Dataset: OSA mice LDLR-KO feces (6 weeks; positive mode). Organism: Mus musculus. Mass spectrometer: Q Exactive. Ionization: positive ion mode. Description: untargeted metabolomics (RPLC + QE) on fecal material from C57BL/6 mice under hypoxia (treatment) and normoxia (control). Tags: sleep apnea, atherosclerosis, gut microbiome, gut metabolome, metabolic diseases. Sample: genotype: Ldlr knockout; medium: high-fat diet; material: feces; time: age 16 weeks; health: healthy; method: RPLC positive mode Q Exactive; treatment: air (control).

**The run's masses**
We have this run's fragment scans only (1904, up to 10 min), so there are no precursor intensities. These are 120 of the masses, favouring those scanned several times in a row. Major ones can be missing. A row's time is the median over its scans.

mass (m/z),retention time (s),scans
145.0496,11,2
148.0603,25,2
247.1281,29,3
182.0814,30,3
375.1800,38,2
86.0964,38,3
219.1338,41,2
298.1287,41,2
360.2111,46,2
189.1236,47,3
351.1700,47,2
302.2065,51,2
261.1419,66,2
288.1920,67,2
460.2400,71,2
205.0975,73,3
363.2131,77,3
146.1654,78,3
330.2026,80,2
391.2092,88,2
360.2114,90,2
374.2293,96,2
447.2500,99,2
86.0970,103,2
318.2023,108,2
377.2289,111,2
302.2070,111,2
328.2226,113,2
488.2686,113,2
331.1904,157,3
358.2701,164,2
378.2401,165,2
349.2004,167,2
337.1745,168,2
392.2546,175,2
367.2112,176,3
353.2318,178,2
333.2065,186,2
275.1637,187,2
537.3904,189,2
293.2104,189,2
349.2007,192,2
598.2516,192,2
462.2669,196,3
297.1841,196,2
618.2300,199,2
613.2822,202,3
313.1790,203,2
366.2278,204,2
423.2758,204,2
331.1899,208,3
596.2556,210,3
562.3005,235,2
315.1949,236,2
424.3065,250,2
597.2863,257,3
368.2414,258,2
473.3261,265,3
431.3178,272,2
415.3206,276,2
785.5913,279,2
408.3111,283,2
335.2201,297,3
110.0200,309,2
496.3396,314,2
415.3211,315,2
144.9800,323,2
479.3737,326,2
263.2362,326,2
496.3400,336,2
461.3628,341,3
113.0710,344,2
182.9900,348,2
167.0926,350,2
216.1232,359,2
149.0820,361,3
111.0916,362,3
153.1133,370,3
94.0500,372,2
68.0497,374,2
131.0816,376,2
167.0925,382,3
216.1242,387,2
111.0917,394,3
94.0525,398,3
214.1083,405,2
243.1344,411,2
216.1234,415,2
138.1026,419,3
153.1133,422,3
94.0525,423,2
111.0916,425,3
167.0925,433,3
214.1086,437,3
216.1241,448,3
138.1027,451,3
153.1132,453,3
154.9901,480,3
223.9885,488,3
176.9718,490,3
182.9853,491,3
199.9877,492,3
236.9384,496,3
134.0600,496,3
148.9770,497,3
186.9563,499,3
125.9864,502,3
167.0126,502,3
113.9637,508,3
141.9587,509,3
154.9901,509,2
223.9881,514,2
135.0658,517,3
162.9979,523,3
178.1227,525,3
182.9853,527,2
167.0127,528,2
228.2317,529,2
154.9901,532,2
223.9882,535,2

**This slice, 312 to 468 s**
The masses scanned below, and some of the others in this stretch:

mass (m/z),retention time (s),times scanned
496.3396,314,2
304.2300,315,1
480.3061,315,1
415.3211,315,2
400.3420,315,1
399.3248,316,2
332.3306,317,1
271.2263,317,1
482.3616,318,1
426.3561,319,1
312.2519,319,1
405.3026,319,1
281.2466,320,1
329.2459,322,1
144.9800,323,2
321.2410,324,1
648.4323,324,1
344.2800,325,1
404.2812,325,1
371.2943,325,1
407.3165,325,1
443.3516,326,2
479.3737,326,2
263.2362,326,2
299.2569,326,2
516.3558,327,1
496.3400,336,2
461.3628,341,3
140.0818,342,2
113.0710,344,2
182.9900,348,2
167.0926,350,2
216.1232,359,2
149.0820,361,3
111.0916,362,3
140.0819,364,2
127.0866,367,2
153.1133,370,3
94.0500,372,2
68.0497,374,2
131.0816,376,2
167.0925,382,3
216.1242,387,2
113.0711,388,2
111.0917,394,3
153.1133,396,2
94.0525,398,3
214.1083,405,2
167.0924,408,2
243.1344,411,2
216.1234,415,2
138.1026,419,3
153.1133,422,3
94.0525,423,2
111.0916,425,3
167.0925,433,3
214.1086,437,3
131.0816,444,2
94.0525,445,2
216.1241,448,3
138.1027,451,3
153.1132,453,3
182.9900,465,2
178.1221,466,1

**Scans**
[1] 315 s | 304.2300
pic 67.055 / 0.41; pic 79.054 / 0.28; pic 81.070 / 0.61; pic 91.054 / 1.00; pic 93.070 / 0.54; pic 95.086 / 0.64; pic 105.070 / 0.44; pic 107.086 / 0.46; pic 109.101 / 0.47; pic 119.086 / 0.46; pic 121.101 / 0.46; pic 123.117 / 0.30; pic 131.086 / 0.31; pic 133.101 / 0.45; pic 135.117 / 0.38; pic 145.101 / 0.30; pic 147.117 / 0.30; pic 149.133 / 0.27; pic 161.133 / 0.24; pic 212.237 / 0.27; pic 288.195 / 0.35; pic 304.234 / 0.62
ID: Small ions: 95.086 C7H11+, 93.070 C7H9+, 91.054 C7H7+, 81.070 C6H9+, 79.054 C6H7+, 67.055 C5H7+. Possible markers: 91.054 (benzyl or tropylium). Candidate ion formulas, none certain: C16H34NO2S+, score 0.22.

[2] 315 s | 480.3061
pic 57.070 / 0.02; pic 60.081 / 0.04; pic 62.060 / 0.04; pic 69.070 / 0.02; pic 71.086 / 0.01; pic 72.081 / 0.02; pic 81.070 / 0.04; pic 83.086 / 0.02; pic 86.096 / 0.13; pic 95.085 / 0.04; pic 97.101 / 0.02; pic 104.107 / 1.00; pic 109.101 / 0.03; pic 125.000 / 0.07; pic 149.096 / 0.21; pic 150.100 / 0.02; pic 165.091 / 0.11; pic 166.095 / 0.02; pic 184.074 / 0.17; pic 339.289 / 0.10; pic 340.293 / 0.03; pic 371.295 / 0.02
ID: Composition C23H47NO7P+; not identified further. Confidence 0.99. Likely class: Glycerophospholipids.
Peaks: 86.096 C5H12N+; 95.085 C7H11+; 104.107 C5H14NO+; 125.000 C2H6O4P+; 149.096 C10H13O+; 165.091 C10H13O2+; 184.074 C5H15NO4P+; 339.289 C21H39O3+

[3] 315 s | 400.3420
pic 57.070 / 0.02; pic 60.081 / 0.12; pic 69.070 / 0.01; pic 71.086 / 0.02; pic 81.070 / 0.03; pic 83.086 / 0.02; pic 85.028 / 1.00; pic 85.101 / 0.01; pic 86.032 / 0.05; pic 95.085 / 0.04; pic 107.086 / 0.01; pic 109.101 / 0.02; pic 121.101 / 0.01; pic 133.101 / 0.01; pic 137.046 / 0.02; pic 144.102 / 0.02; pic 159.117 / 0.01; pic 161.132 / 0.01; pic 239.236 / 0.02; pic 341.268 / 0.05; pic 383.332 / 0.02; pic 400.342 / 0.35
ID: Composition C23H46NO4+; not identified further. Confidence 1.00. Likely class: Fatty Acyls.
Peaks: 60.081 C3H10N+; 85.028 C4H5O2+; 341.268 C20H37O4+ (loss of C3H9N); 400.342 C23H46NO4+ precursor

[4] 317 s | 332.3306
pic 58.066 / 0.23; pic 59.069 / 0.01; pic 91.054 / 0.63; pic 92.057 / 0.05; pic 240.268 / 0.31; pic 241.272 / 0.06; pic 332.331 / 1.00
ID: Benzyl-dimethyl-tetradecylammonium, CCCCCCCCCCCCCC[N+](C)(C)Cc1ccccc1 or a close isomer (C23H42N, [M]+). Confidence 0.97. Likely class: Benzene and substituted derivatives.
Peaks: 58.066 C3H8N+; 91.054 C7H7+; 240.268 C16H34N+ (loss of C7H8); 332.331 C23H42N+ precursor

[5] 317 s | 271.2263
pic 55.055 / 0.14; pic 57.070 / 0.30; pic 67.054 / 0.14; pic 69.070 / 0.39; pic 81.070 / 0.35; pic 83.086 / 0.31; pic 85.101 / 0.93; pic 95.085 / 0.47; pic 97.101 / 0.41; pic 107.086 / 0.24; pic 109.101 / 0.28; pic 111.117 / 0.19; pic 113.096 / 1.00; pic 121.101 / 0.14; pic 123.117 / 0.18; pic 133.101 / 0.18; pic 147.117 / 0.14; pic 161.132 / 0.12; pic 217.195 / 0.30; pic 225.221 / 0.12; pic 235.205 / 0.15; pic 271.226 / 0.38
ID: Ion C16H31O3+, likely [M+H]+ of C16H30O3; structure open. Confidence 0.88.
Peaks: 55.055 C4H7+; 57.070 C4H9+; 67.054 C5H7+; 69.070 C5H9+; 81.070 C6H9+; 83.086 C6H11+; 85.101 C6H13+; 95.085 C7H11+; 97.101 C7H13+; 107.086 C8H11+; 109.101 C8H13+; 111.117 C8H15+; 113.096 C7H13O+; 121.101 C9H13+; 123.117 C9H15+; 133.101 C10H13+; 147.117 C11H15+; 217.195 C16H25+ (loss of 3 H2O); 225.221 C15H29O+ (loss of CH2O2); 235.205 C16H27O+ (loss of 2 H2O); 271.226 C16H31O3+ precursor

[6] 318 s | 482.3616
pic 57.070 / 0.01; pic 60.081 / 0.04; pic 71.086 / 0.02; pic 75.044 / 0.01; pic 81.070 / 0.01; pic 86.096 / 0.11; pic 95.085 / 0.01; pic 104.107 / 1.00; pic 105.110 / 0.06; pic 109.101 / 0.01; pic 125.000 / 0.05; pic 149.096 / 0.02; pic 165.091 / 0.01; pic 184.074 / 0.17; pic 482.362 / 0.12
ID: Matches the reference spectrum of LPC O-16:0: C24H52NO6P, ion [M+H]+. Compound class: ether lysophosphatidylcholine.
Peaks: 57.070 C4H9+; 60.081 C3H10N+; 71.086 C5H11+; 75.044 C3H7O2+; 86.096 C5H12N+; 104.107 C5H14NO+; 125.000 C2H6O4P+; 184.074 C5H15NO4P+; 482.362 C24H53NO6P+ precursor

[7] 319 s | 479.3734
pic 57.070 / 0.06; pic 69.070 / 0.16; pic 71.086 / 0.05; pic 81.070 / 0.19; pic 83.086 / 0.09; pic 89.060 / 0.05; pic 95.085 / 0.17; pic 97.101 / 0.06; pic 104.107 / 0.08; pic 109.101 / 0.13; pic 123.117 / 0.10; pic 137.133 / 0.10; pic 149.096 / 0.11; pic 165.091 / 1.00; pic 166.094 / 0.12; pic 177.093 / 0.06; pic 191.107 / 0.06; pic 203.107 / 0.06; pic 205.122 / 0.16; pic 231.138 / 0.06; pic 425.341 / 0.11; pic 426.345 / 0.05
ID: Ion C29H51O5+, likely [M+H]+ of C29H50O5; structure open. Confidence 0.96. Likely class: Prenol lipids.
Peaks: 57.070 C4H9+; 69.070 C5H9+; 71.086 C5H11+; 81.070 C6H9+; 83.086 C6H11+; 95.085 C7H11+; 97.101 C7H13+; 109.101 C8H13+; 123.117 C9H15+; 137.133 C10H17+; 149.096 C10H13O+; 165.091 C10H13O2+; 191.107 C12H15O2+; 203.107 C13H15O2+; 205.122 C13H17O2+; 231.138 C15H19O2+; 425.341 C29H45O2+ (loss of 3 H2O)

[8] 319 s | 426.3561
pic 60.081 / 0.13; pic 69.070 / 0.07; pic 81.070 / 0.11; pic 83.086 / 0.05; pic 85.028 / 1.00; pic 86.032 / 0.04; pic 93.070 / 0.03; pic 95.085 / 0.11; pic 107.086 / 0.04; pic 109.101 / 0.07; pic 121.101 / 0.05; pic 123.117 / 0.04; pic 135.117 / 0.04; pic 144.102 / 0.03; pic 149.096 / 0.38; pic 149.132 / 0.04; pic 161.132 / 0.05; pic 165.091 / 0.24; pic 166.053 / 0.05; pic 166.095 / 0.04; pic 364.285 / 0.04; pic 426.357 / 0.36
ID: Fragments are those of a acylcarnitine. Mass fits CAR 18:1, C25H47NO4, as [M+H]+.
Peaks: 60.081 C3H10N+; 69.070 C5H9+; 81.070 C6H9+; 83.086 C6H11+; 85.028 C4H5O2+; 95.085 C7H11+; 107.086 C8H11+; 109.101 C8H13+; 121.101 C9H13+; 123.117 C9H15+; 135.117 C10H15+; 149.096 C10H13O+; 161.132 C12H17+; 165.091 C10H13O2+; 364.285 C22H38NO3+; 426.357 C25H48NO4+ precursor

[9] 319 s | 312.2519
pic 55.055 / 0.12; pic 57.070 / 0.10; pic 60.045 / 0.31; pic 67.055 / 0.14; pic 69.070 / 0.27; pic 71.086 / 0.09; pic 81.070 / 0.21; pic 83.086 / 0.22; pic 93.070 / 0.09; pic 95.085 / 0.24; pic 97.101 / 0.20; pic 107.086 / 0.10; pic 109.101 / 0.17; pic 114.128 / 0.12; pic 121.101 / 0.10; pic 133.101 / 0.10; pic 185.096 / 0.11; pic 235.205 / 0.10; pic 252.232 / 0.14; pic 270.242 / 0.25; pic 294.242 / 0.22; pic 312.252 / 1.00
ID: Composition C18H34NO3+; not identified further. Confidence 0.99.
Peaks: 55.055 C4H7+; 57.070 C4H9+; 60.045 C2H6NO+; 67.055 C5H7+; 69.070 C5H9+; 71.086 C5H11+; 81.070 C6H9+; 83.086 C6H11+; 93.070 C7H9+; 95.085 C7H11+; 97.101 C7H13+; 107.086 C8H11+; 109.101 C8H13+; 114.128 C7H16N+; 121.101 C9H13+; 133.101 C10H13+; 235.205 C16H27O+ (loss of C2H7NO2); 252.232 C16H30NO+ (loss of C2H4O2); 270.242 C16H32NO2+ (loss of C2H2O); 294.242 C18H32NO2+ (loss of H2O); 312.252 C18H34NO3+ precursor

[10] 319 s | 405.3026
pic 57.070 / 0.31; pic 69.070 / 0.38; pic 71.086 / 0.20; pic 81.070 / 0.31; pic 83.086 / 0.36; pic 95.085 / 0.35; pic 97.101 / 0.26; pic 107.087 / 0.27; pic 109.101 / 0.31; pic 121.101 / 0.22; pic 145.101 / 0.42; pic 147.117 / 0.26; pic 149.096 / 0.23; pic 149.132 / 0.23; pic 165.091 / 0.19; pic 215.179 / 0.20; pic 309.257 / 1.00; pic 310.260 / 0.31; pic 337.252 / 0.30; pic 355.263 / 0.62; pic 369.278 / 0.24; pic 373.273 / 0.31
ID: C25H40O4, [M+H]+: methyl (3alpha)-3-hydroxy-12-oxocholan-24-oate or an isomer (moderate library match). COC(=O)CCC(C)C1CCC2C3CCC4CC(O)CCC4(C)C3CC(=O)C12C. Compound class: Lipids and lipid-like molecules / Steroids and steroid derivatives.
Peaks: 81.070 C6H9+; 95.085 C7H11+; 107.087 C8H11+; 109.101 C8H13+; 121.101 C9H13+; 145.101 C11H13+; 147.117 C11H15+; 149.132 C11H17+; 215.179 C16H23+; 309.257 C23H33+; 337.252 C24H33O+; 355.263 C24H35O2+; 369.278 C25H37O2+ (loss of 2 H2O); 373.273 C24H37O3+ (loss of CH4O)

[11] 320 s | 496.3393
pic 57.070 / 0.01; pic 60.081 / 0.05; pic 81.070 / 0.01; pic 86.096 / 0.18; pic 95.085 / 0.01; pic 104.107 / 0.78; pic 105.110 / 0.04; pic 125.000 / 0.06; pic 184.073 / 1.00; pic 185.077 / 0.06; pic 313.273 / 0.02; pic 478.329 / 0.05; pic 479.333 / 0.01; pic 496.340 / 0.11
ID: Level 3: LPC 16:0 | C24H50NO7P | [M+H]+.
Peaks: 60.081 C3H10N+; 86.096 C5H12N+; 104.107 C5H14NO+; 125.000 C2H6O4P+; 184.073 C5H15NO4P+; 478.329 C24H49NO6P+ (loss of H2O); 496.340 C24H51NO7P+ precursor

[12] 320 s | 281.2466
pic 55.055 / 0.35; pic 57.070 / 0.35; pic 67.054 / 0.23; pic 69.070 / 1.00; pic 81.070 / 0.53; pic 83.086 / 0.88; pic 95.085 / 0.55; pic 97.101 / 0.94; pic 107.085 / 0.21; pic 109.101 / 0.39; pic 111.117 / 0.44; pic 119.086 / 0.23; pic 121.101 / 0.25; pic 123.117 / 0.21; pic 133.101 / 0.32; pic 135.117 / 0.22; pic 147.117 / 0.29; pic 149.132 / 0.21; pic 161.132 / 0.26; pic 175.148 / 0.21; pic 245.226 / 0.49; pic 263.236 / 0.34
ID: Composition C18H33O2+; not identified further. Confidence 1.00. Likely class: Fatty Acyls.
Peaks: 55.055 C4H7+; 57.070 C4H9+; 67.054 C5H7+; 69.070 C5H9+; 81.070 C6H9+; 83.086 C6H11+; 95.085 C7H11+; 97.101 C7H13+; 107.085 C8H11+; 109.101 C8H13+; 111.117 C8H15+; 119.086 C9H11+; 121.101 C9H13+; 123.117 C9H15+; 133.101 C10H13+; 135.117 C10H15+; 147.117 C11H15+; 149.132 C11H17+; 245.226 C18H29+ (loss of 2 H2O); 263.236 C18H31O+ (loss of H2O)

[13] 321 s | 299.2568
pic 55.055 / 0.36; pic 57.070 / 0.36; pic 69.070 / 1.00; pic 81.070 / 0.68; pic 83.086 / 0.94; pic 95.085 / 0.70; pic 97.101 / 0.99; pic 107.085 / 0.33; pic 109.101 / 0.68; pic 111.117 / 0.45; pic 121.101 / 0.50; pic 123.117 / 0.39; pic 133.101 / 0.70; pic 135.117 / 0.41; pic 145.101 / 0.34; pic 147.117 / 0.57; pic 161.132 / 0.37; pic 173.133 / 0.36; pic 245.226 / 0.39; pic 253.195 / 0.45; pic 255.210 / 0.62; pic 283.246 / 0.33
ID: Composition C18H35O3+; not identified further. Confidence 1.00.
Peaks: 55.055 C4H7+; 57.070 C4H9+; 69.070 C5H9+; 81.070 C6H9+; 83.086 C6H11+; 95.085 C7H11+; 97.101 C7H13+; 107.085 C8H11+; 109.101 C8H13+; 111.117 C8H15+; 121.101 C9H13+; 123.117 C9H15+; 133.101 C10H13+; 135.117 C10H15+; 145.101 C11H13+; 147.117 C11H15+; 161.132 C12H17+; 245.226 C18H29+ (loss of 3 H2O)

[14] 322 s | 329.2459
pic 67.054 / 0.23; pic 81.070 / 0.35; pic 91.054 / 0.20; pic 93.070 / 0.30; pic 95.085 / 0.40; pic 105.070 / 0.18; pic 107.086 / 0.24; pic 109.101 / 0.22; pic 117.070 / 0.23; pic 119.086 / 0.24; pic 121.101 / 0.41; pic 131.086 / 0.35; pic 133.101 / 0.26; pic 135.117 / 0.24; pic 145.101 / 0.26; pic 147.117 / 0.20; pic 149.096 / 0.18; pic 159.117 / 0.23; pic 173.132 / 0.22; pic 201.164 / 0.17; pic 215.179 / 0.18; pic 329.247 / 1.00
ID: Composition C22H33O2+; not identified further. Confidence 1.00.
Peaks: 67.054 C5H7+; 81.070 C6H9+; 91.054 C7H7+; 93.070 C7H9+; 95.085 C7H11+; 105.070 C8H9+; 107.086 C8H11+; 109.101 C8H13+; 117.070 C9H9+; 119.086 C9H11+; 121.101 C9H13+; 131.086 C10H11+; 133.101 C10H13+; 135.117 C10H15+; 145.101 C11H13+; 147.117 C11H15+; 149.096 C10H13O+; 159.117 C12H15+; 173.132 C13H17+; 201.164 C15H21+; 215.179 C16H23+; 329.247 C22H33O2+ precursor

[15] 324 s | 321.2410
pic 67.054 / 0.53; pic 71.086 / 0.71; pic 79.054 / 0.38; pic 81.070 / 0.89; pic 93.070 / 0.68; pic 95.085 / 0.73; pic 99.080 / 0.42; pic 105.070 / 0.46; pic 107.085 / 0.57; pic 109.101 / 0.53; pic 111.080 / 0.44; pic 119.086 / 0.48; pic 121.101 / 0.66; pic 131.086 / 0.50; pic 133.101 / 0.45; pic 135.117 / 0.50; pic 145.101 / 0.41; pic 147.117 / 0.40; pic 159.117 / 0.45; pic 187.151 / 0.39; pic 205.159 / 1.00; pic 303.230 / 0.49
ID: Ion C20H33O3+, likely [M+H]+ of C20H32O3; structure open. Confidence 0.80.
Peaks: 67.054 C5H7+; 71.086 C5H11+; 79.054 C6H7+; 81.070 C6H9+; 93.070 C7H9+; 95.085 C7H11+; 99.080 C6H11O+; 105.070 C8H9+; 107.085 C8H11+; 109.101 C8H13+; 111.080 C7H11O+; 119.086 C9H11+; 121.101 C9H13+; 131.086 C10H11+; 133.101 C10H13+; 135.117 C10H15+; 145.101 C11H13+; 147.117 C11H15+; 159.117 C12H15+; 205.159 C14H21O+; 303.230 C20H31O2+ (loss of H2O)

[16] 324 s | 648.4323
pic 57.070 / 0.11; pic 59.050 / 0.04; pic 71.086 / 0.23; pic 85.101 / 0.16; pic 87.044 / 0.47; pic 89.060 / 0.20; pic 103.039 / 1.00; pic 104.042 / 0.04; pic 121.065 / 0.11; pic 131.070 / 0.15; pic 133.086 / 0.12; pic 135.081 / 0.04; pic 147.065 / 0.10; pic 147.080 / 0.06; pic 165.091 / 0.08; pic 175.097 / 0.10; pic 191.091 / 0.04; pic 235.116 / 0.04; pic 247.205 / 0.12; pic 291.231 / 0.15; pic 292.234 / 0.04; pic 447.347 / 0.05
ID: Level 3: related to the [M+NH4]+ ion of Nonoxynol-9, CCCCCCCCCc1ccc(OCCOCCOCCOCCOCCOCCOCCOCCOCCO)cc1, with +O -H2 (+13.9793 Da). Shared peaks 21, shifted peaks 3. Formula C33H58O11, [M+NH4]+. The formula is firmer than the structure.
Peaks: 57.070 C4H9+; 71.086 C5H11+; 85.101 C6H13+; 87.044 C4H7O2+; 89.060 C4H9O2+; 103.039 C4H7O3+; 121.065 C8H9O+; 131.070 C6H11O3+; 133.086 C6H13O3+; 135.081 C9H11O+; 147.065 C6H11O4+; 147.080 C10H11O+; 165.091 C10H13O2+; 175.097 C8H15O4+; 191.091 C8H15O5+; 235.116 C10H19O6+; 247.205 C17H27O+; 291.231 C19H31O2+

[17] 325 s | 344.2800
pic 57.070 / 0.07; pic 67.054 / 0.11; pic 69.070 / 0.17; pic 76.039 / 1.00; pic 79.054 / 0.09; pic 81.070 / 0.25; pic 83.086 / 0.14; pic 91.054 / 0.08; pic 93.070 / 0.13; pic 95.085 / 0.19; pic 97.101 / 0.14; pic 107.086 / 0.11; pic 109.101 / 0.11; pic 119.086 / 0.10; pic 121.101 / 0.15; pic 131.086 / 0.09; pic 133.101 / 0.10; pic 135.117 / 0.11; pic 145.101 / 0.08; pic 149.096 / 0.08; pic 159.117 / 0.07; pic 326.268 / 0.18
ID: Composition C19H38NO4+; not identified further. Confidence 1.00. Likely class: Carboxylic acids and derivatives.
Peaks: 57.070 C4H9+; 67.054 C5H7+; 69.070 C5H9+; 76.039 C2H6NO2+; 79.054 C6H7+; 81.070 C6H9+; 83.086 C6H11+; 91.054 C7H7+; 93.070 C7H9+; 95.085 C7H11+; 97.101 C7H13+; 107.086 C8H11+; 109.101 C8H13+; 119.086 C9H11+; 121.101 C9H13+; 131.086 C10H11+; 133.101 C10H13+; 135.117 C10H15+; 145.101 C11H13+; 149.096 C10H13O+; 159.117 C12H15+; 326.268 C19H36NO3+ (loss of H2O)

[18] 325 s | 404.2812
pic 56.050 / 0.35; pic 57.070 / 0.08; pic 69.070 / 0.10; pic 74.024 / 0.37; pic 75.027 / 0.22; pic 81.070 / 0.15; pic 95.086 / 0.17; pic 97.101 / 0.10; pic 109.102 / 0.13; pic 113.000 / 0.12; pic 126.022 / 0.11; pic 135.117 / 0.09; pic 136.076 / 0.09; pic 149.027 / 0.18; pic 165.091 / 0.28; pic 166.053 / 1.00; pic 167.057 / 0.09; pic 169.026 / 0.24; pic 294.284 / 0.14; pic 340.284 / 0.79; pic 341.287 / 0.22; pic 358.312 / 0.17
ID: Ion C21H42NO4S+, likely [M+H]+ of C21H41NO4S; structure open. Confidence 0.97. Likely class: Carboxylic acids and derivatives.
Chance of each structure for C21H41NO4S [M+H]+: 0.15 2-(hexadecanoylamino)-4-methylsulfinylbutanoic acid, CCCCCCCCCCCCCCCC(=O)NC(CCS(C)=O)C(=O)O (in silico); 0.85 something else
Peaks: 56.050 C3H6N+; 57.070 C4H9+; 69.070 C5H9+; 74.024 C2H4NO2+; 75.027 C3H7S+; 81.070 C6H9+; 95.086 C7H11+; 97.101 C7H13+; 109.102 C8H13+; 126.022 C2H8NO3S+; 135.117 C10H15+; 136.076 C8H10NO+; 149.027 C5H9O3S+; 165.091 C10H13O2+; 166.053 C5H12NO3S+; 340.284 C20H38NO3+ (loss of CH4OS)

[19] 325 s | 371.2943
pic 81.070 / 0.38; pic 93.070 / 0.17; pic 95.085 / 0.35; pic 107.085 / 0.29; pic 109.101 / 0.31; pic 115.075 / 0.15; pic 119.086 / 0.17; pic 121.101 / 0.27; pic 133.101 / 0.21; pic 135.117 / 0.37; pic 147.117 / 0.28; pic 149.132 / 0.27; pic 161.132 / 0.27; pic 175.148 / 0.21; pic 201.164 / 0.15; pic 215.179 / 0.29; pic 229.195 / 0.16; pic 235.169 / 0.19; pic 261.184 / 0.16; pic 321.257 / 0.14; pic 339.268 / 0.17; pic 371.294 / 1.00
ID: Composition C25H39O2+; not identified further. Confidence 1.00. Likely class: Steroids and steroid derivatives.
Peaks: 81.070 C6H9+; 93.070 C7H9+; 95.085 C7H11+; 107.085 C8H11+; 109.101 C8H13+; 115.075 C6H11O2+; 119.086 C9H11+; 121.101 C9H13+; 133.101 C10H13+; 135.117 C10H15+; 147.117 C11H15+; 149.132 C11H17+; 161.132 C12H17+; 175.148 C13H19+; 201.164 C15H21+; 215.179 C16H23+; 229.195 C17H25+; 235.169 C15H23O2+; 261.184 C17H25O2+; 321.257 C24H33+; 339.268 C24H35O+ (loss of CH4O); 371.294 C25H39O2+ precursor

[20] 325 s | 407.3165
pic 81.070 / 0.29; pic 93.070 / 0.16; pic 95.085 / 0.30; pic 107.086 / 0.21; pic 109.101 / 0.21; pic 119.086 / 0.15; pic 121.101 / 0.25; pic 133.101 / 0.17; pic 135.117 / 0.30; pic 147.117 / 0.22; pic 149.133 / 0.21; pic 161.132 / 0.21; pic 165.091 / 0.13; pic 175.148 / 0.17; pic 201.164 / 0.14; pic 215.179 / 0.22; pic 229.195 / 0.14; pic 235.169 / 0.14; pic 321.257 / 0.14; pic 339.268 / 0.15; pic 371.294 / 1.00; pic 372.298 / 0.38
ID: C25H42O4, seen as [M+H]+. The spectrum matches Methyl Deoxycholate, O(C)C(=O)CCC(C)C1CCC2C3CCC4CC(O)CCC4(C)C3CC(O)C12C (MSI level 2). Class: Lipids and lipid-like molecules / Steroids and steroid derivatives.
Peaks: 81.070 C6H9+; 93.070 C7H9+; 95.085 C7H11+; 107.086 C8H11+; 109.101 C8H13+; 119.086 C9H11+; 121.101 C9H13+; 133.101 C10H13+; 135.117 C10H15+; 147.117 C11H15+; 149.133 C11H17+; 161.132 C12H17+; 175.148 C13H19+; 201.164 C15H21+; 215.179 C16H23+; 229.195 C17H25+; 235.169 C15H23O2+; 321.257 C24H33+; 339.268 C24H35O+; 371.294 C25H39O2+ (loss of 2 H2O)

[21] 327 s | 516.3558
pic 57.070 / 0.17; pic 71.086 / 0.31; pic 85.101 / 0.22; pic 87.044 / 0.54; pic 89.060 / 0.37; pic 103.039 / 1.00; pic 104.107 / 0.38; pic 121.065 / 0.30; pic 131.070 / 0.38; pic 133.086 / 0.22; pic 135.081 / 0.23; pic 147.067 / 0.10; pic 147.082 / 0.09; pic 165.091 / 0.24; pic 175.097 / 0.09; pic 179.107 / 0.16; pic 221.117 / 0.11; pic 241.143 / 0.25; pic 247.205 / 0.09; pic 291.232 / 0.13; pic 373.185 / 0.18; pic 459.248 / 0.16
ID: Ion formula probably C27H50NO8+. Confidence 0.78.
Peaks: 57.070 C4H9+; 71.086 C5H11+; 85.101 C6H13+; 87.044 C4H7O2+; 103.039 C4H7O3+; 121.065 C8H9O+; 131.070 C6H11O3+; 135.081 C9H11O+; 165.091 C10H13O2+; 175.097 C8H15O4+; 179.107 C11H15O2+; 221.117 C13H17O3+; 241.143 C13H21O4+; 247.205 C17H27O+; 291.232 C19H31O2+; 373.185 C18H29O8+

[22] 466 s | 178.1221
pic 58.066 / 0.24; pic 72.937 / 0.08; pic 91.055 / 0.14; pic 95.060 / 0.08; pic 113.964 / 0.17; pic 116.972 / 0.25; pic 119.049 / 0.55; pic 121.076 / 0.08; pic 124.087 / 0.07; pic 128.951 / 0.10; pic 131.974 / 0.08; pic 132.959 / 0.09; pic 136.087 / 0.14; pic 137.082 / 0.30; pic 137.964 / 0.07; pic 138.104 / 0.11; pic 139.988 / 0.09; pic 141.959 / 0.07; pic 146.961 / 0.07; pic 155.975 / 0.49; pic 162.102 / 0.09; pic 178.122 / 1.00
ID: Ion formula probably C11H16NO+.

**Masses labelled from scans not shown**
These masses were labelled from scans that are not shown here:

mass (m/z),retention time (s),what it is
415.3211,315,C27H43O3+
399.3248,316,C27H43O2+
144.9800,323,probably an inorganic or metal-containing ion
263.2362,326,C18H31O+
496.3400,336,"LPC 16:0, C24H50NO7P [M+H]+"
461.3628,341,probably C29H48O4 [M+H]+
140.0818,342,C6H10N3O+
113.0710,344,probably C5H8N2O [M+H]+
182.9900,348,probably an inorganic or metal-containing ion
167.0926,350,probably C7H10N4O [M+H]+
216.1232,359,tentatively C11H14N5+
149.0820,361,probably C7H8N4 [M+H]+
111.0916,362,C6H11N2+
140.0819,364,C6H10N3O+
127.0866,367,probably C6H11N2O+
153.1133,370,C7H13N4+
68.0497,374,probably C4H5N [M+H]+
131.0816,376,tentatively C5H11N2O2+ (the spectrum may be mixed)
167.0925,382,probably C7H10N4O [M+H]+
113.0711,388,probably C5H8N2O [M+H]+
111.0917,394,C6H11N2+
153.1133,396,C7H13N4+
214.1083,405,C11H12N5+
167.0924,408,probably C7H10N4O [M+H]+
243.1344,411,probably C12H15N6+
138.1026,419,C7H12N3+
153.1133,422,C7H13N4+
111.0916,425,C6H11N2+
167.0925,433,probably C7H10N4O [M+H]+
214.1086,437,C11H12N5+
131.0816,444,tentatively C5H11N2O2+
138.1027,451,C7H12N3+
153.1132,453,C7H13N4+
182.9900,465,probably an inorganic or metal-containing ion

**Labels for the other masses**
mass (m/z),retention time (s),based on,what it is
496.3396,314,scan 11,"LPC 16:0, C24H50NO7P [M+H]+"
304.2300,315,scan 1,unknown
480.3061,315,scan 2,C23H47NO7P+
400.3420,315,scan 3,C23H46NO4+
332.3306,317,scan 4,"Benzyl-dimethyl-tetradecylammonium or an isomer, C23H42N [M]+, usually a lab contaminant"
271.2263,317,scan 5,probably C16H30O3 [M+H]+
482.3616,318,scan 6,"putatively LPC O-16:0, C24H52NO6P [M+H]+"
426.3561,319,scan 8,"CAR 18:1, C25H47NO4 [M+H]+"
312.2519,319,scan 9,C18H34NO3+
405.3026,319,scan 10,"tentatively methyl (3alpha)-3-hydroxy-12-oxocholan-24-oate or an isomer, C25H40O4 [M+H]+"
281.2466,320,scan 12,C18H33O2+
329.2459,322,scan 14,C22H33O2+
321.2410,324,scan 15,probably C20H32O3 [M+H]+
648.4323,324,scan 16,probably C33H58O11 [M+NH4]+
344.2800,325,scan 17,C19H38NO4+
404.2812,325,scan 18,probably C21H41NO4S [M+H]+
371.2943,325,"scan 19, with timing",probably [M+H-2H2O]+ of the molecule that gives 407.3165 (putatively Methyl Deoxycholate)
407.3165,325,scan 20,"putatively Methyl Deoxycholate, C25H42O4 [M+H]+"
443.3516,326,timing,probably [M+H-2H2O]+ of the molecule that gives 479.3737 (C29H50O5)
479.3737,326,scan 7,probably C29H50O5 [M+H]+
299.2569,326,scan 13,C18H35O3+
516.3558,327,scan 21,tentatively C27H50NO8+
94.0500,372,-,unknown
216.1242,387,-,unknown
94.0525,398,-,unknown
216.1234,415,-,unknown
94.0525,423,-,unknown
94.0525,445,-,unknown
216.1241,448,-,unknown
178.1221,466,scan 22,tentatively C11H16NO+

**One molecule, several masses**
- At 325 s, 2 masses probably come from one molecule, putatively Methyl Deoxycholate (C25H42O4): 407.3165 [M+H]+ and 371.2943 [M+H-2H2O]+.
- At 326 s, 2 masses probably come from one molecule, C29H50O5: 479.3737 [M+H]+ and 443.3516 [M+H-2H2O]+.